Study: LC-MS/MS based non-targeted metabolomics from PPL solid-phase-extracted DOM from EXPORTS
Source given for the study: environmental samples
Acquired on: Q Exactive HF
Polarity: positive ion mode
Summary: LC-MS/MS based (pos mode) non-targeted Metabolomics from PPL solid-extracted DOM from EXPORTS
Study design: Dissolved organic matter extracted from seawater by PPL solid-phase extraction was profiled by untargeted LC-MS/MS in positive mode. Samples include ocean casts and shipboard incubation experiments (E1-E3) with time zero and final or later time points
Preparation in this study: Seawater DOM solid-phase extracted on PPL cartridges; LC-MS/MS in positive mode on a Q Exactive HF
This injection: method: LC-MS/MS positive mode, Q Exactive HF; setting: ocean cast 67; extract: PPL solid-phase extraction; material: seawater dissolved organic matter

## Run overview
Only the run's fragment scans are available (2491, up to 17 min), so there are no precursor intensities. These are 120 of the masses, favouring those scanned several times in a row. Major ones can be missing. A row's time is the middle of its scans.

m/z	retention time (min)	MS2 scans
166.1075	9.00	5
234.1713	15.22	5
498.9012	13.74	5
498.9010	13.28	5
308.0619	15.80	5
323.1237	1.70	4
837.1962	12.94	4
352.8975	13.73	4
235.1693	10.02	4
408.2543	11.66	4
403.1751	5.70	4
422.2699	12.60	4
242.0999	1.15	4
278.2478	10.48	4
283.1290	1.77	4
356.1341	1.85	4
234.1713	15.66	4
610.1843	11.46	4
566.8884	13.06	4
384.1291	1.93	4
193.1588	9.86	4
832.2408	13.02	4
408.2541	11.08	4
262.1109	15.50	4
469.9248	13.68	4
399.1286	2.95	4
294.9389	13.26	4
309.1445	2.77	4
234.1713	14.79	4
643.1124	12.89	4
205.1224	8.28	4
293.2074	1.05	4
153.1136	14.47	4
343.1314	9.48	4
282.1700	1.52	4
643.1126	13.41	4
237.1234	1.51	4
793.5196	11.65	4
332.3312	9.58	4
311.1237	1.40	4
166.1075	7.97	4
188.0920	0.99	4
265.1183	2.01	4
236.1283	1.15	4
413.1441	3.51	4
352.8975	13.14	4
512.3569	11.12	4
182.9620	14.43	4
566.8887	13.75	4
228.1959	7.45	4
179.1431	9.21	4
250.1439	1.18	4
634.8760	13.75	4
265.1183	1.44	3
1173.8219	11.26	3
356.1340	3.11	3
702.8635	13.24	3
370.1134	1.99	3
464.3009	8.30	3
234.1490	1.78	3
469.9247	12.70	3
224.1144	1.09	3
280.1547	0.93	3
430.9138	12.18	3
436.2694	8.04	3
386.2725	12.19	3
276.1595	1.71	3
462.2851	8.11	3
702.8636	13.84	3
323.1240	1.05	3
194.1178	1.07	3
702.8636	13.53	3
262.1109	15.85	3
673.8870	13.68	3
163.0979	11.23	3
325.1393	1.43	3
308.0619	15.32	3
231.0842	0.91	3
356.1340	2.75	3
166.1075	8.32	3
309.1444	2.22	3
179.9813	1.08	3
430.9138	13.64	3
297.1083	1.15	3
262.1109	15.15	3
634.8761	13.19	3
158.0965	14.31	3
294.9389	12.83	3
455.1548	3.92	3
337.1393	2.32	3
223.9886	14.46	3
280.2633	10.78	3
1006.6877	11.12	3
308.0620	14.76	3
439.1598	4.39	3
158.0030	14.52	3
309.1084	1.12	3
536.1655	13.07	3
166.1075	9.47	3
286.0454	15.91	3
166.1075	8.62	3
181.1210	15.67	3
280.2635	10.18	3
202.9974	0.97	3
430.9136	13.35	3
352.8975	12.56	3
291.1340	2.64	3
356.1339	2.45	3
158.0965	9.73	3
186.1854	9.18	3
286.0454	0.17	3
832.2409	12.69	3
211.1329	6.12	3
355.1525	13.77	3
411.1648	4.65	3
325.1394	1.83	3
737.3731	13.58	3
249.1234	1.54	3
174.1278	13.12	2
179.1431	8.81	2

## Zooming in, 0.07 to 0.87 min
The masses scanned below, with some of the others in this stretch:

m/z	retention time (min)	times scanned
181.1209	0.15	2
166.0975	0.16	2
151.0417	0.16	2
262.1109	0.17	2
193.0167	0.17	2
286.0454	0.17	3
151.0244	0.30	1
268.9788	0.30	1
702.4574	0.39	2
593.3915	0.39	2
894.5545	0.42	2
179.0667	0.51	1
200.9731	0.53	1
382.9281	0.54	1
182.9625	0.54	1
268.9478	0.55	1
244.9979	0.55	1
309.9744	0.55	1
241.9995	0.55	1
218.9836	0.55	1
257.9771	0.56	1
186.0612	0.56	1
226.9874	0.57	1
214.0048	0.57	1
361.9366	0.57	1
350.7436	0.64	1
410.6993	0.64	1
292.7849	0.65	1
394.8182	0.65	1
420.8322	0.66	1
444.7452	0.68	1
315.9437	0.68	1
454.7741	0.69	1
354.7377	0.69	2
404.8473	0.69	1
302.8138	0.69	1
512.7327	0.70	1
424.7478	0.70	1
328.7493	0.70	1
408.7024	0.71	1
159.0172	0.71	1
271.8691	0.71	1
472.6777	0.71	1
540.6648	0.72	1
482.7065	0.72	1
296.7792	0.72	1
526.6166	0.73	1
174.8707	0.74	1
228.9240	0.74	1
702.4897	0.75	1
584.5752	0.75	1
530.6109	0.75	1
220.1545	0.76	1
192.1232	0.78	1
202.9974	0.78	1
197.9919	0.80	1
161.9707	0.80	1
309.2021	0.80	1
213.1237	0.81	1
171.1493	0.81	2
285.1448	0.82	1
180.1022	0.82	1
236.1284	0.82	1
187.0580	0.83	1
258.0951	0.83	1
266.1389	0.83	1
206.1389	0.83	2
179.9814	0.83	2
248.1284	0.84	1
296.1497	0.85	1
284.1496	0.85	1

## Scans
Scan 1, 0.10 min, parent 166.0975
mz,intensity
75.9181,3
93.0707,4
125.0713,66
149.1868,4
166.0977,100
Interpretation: Ion formula C8H12N3O+; adduct and structure open.
Peak assignments: m/z 166.0977 C8H12N3O+ (precursor) | m/z 125.0713 C6H9N2O+ | m/z 93.0707 C7H9+

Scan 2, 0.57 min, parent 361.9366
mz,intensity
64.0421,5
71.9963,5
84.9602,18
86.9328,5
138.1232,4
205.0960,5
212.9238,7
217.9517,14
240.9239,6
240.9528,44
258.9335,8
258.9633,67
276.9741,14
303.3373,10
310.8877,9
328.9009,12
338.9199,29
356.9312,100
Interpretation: Likely inorganic or metal-containing ion.

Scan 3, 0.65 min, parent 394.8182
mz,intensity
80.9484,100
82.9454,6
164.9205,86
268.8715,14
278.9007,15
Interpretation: Likely inorganic or metal-containing ion.

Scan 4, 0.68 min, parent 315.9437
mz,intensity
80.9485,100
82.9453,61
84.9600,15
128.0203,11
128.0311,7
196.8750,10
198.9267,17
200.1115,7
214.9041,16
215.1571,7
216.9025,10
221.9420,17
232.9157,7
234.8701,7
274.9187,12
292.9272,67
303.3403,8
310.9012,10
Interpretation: Likely inorganic or metal-containing ion.

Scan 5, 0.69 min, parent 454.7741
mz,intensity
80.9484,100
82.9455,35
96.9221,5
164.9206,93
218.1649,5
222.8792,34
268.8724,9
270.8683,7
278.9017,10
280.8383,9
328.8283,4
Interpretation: Likely inorganic or metal-containing ion.

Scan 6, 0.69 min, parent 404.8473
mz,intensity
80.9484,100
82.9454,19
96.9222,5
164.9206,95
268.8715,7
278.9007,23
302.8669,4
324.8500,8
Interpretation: Likely inorganic or metal-containing ion.

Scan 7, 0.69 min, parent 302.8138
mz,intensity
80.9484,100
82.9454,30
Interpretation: Likely inorganic or metal-containing ion.

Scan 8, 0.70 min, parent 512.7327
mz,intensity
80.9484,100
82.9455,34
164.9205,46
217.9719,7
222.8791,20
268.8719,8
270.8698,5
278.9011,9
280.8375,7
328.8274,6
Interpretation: Likely inorganic or metal-containing ion.

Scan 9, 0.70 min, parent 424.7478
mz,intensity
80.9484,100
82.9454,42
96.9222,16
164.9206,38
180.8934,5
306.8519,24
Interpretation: Likely inorganic or metal-containing ion.

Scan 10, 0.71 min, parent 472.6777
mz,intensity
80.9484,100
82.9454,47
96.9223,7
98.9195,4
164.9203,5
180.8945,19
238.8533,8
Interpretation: Likely inorganic or metal-containing ion.

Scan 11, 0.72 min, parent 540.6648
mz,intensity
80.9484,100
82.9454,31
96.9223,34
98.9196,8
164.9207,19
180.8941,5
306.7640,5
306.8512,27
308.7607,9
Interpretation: Likely inorganic or metal-containing ion.

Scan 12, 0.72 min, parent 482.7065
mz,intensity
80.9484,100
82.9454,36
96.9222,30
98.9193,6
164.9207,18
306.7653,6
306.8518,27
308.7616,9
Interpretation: Likely inorganic or metal-containing ion.

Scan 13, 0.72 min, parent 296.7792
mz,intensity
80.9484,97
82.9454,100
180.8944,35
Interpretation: Likely inorganic or metal-containing ion.

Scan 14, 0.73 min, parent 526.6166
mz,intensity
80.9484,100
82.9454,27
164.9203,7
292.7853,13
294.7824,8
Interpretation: Likely inorganic or metal-containing ion.

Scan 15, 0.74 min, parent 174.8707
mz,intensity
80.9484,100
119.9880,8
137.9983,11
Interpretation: Likely inorganic or metal-containing ion.

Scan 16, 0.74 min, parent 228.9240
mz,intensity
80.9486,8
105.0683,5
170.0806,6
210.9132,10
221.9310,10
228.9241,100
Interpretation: Likely inorganic or metal-containing ion.

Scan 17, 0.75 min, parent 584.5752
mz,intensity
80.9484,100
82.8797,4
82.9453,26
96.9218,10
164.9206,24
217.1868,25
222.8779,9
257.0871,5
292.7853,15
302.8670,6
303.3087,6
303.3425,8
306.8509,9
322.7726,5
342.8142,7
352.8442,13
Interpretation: Likely inorganic or metal-containing ion.

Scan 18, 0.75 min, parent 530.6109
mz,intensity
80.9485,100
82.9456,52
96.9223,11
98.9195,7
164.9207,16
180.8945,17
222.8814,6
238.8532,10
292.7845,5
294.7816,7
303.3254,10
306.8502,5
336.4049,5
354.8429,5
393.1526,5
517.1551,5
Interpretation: Likely inorganic or metal-containing ion.

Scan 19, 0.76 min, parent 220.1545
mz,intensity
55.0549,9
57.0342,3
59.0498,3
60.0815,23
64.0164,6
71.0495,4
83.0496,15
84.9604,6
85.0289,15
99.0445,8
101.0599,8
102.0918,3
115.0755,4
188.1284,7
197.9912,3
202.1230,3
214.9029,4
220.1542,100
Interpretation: Ion formula C10H22NO4+; adduct and structure open.
Peak assignments: m/z 220.1542 C10H22NO4+ (precursor) | m/z 188.1284 C9H18NO3+ | m/z 115.0755 C6H11O2+ | m/z 102.0918 C5H12NO+ | m/z 101.0599 C5H9O2+ | m/z 99.0445 C5H7O2+ | m/z 85.0289 C4H5O2+ | m/z 83.0496 C5H7O+ | m/z 71.0495 C4H7O+ | m/z 60.0815 C3H10N+ | m/z 59.0498 C3H7O+ | m/z 57.0342 C3H5O+ | m/z 55.0549 C4H7+
Candidates for C10H22NO4 [M]+, with the chance of each: COC1OC(C)C(O)C([N+](C)(C)C)C1O (28%) | COC1OC(C)C(O)C(O)C1[N+](C)(C)C (in silico) (4%) | not listed (68%)

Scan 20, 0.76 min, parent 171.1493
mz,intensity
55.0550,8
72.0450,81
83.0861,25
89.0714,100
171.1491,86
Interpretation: Likely formula C9H18N2O ([M+H]+, ion C9H19N2O+).
Peak assignments: m/z 171.1491 C9H19N2O+ (precursor) | m/z 89.0714 C3H9N2O+ | m/z 83.0861 C6H11+ | m/z 72.0450 C3H6NO+ | m/z 55.0550 C4H7+
Candidates for C9H18N2O [M+H]+, with the chance of each: 3-Cyclohexyl-1,1-dimethylurea, CN(C)C(=O)NC1CCCCC1 (14%) | not listed (86%)

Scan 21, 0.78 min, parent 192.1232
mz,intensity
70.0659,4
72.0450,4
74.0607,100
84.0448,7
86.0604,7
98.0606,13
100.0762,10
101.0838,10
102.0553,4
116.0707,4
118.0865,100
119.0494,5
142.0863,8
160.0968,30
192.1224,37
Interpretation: Ion formula C8H18NO4+; adduct and structure open.
Peak assignments: m/z 192.1224 C8H18NO4+ (precursor) | m/z 160.0968 C7H14NO3+ | m/z 142.0863 C7H12NO2+ | m/z 118.0865 C5H12NO2+ | m/z 116.0707 C5H10NO2+ | m/z 102.0553 C4H8NO2+ | m/z 100.0762 C5H10NO+ | m/z 98.0606 C5H8NO+ | m/z 86.0604 C4H8NO+ | m/z 84.0448 C4H6NO+ | m/z 74.0607 C3H8NO+ | m/z 72.0450 C3H6NO+ | m/z 70.0659 C4H8N+
Candidates for C8H17NO4 [M+H]+, with the chance of each: 5-amino-4,6-dimethoxy-2-methyloxan-3-ol, COC1OC(C)C(O)C(OC)C1N (9%) | 4-amino-2-methoxy-4,6-dimethyloxane-3,5-diol, COC1OC(C)C(O)C(C)(N)C1O (in silico) (7%) | 5-amino-2,3-dimethoxy-6-methyloxan-4-ol, COC1OC(C)C(N)C(O)C1OC (6%) | 2-methoxy-6-methyl-4-(methylamino)oxane-3,5-diol, CNC1C(O)C(C)OC(OC)C1O (in silico) (3%) | not listed (75%)

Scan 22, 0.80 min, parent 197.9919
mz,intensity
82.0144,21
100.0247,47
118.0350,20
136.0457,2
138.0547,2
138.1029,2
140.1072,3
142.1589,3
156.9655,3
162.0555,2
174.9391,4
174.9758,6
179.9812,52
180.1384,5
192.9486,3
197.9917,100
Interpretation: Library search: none. Formula: undetermined. Neutral losses: H2O to 179.9812, SO3 to 118.0350.

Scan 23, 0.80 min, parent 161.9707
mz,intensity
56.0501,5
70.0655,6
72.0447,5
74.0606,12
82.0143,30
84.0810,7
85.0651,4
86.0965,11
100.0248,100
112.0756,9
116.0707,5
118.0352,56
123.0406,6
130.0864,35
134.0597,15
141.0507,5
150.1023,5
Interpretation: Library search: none. Formula: undetermined. Neutral losses: SO3 to 82.0143.

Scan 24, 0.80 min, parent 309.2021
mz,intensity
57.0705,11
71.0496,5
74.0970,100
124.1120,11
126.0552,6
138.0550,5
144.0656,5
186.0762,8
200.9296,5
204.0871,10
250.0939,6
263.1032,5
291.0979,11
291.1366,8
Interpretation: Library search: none. Ranked ion formulas (unconfirmed): C13H29N2O6+, score 0.32. Low-mass fragments fit 74.0970 C4H12N+.

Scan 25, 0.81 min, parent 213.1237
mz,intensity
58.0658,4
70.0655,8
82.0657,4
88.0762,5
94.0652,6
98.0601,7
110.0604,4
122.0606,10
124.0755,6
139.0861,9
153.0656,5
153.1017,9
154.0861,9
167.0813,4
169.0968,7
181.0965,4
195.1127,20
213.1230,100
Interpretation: Tentative composition C10H17N2O3+.
Peak assignments: m/z 213.1230 C10H17N2O3+ (precursor) | m/z 195.1127 C10H15N2O2+ | m/z 169.0968 C8H13N2O2+ | m/z 167.0813 C8H11N2O2+ | m/z 154.0861 C8H12NO2+ | m/z 153.1017 C8H13N2O+ | m/z 153.0656 C7H9N2O2+ | m/z 139.0861 C7H11N2O+ | m/z 124.0755 C7H10NO+ | m/z 122.0606 C7H8NO+ | m/z 110.0604 C6H8NO+ | m/z 98.0601 C5H8NO+ | m/z 94.0652 C6H8N+ | m/z 88.0762 C4H10NO+ | m/z 82.0657 C5H8N+ | m/z 70.0655 C4H8N+ | m/z 58.0658 C3H8N+

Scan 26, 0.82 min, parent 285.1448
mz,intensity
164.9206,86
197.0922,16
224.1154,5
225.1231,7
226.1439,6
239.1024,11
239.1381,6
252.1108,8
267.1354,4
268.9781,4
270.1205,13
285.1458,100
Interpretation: Tentative composition C13H21N2O5+.

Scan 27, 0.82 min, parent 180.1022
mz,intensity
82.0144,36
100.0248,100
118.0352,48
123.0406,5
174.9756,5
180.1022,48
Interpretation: Ion formula C10H14NO2+; adduct and structure open. A better scan would help confirm this. Much of the strong signal is not assigned to this ion.

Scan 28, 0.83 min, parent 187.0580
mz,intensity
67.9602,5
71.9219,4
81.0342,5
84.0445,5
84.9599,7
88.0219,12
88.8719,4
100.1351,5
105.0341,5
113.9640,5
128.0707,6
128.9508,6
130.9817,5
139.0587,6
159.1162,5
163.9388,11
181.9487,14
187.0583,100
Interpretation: Tentative composition C6H12NaO5+. The call may need more than this one scan.

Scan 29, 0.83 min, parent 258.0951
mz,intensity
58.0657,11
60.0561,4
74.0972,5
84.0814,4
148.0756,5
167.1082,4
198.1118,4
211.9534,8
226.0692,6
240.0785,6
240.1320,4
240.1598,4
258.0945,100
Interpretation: Ion formula C9H17NNaO6+; adduct and structure open. Another ion of the same compound would help confirm this.

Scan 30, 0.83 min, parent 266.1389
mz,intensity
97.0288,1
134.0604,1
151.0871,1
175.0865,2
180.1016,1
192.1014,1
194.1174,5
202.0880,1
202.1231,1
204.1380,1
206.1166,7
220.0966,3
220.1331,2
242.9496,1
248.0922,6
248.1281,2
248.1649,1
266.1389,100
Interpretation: Ion formula C14H20NO4+; adduct and structure open.
Peak assignments: m/z 266.1389 C14H20NO4+ (precursor) | m/z 248.1281 C14H18NO3+ | m/z 220.1331 C13H18NO2+ | m/z 220.0966 C12H14NO3+ | m/z 204.1380 C13H18NO+ | m/z 202.1231 C13H16NO+ | m/z 194.1174 C11H16NO2+ | m/z 180.1016 C10H14NO2+ | m/z 134.0604 C8H8NO+ | m/z 97.0288 C5H5O2+

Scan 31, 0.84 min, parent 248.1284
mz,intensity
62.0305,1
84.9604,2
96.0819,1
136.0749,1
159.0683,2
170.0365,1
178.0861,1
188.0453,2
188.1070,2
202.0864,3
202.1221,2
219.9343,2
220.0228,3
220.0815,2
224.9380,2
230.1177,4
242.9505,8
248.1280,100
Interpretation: Tentative composition C14H18NO3+. A better scan would help confirm this.

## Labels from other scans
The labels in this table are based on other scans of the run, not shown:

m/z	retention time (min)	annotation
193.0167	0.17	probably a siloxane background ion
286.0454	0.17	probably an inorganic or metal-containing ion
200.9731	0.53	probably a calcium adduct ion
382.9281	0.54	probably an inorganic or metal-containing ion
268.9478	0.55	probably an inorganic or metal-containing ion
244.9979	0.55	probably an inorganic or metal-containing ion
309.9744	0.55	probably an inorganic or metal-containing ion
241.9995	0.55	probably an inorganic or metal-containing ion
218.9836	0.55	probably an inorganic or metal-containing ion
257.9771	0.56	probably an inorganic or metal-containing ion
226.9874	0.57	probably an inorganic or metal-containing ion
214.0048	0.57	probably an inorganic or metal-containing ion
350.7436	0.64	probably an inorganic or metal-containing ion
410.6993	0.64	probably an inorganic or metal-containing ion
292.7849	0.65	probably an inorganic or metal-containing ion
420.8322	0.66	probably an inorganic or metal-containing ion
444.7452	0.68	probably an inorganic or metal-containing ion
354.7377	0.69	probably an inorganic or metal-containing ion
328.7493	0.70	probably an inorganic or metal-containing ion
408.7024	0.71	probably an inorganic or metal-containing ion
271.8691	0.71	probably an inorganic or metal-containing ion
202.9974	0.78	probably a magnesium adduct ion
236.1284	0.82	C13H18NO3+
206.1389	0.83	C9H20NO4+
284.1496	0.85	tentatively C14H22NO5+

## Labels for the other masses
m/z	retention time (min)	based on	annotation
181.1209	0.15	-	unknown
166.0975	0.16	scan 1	C8H12N3O+
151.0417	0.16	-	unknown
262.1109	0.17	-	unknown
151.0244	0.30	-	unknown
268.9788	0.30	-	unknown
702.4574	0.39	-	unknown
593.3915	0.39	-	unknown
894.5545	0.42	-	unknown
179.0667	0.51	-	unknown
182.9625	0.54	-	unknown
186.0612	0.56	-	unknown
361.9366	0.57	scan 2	probably an inorganic or metal-containing ion
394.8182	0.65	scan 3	probably an inorganic or metal-containing ion
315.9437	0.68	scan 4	probably an inorganic or metal-containing ion
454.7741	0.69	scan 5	probably an inorganic or metal-containing ion
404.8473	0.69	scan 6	probably an inorganic or metal-containing ion
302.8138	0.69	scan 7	probably an inorganic or metal-containing ion
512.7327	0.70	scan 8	probably an inorganic or metal-containing ion
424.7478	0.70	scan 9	probably an inorganic or metal-containing ion
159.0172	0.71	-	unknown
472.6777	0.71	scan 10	probably an inorganic or metal-containing ion
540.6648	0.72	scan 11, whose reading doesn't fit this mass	unknown
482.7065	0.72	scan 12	probably an inorganic or metal-containing ion
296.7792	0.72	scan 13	probably an inorganic or metal-containing ion
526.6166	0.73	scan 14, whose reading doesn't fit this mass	unknown
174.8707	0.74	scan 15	probably an inorganic or metal-containing ion
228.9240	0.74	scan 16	probably an inorganic or metal-containing ion
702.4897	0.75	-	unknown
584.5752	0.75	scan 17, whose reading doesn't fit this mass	unknown
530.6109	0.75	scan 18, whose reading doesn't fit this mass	unknown
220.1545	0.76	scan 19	C10H22NO4+
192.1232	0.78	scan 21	C8H18NO4+
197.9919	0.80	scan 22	unknown
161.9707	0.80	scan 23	unknown
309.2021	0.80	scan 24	unknown
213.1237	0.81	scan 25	tentatively C10H17N2O3+
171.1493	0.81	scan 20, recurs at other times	probably C9H18N2O [M+H]+ (perhaps background, or a peak's tail)
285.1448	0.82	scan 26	tentatively C13H21N2O5+
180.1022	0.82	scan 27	probably C10H14NO2+ (the spectrum may be mixed)
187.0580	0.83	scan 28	tentatively C6H12NaO5+
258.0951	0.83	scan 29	probably C9H17NNaO6+
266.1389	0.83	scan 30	C14H20NO4+
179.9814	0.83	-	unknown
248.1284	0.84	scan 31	tentatively C14H18NO3+
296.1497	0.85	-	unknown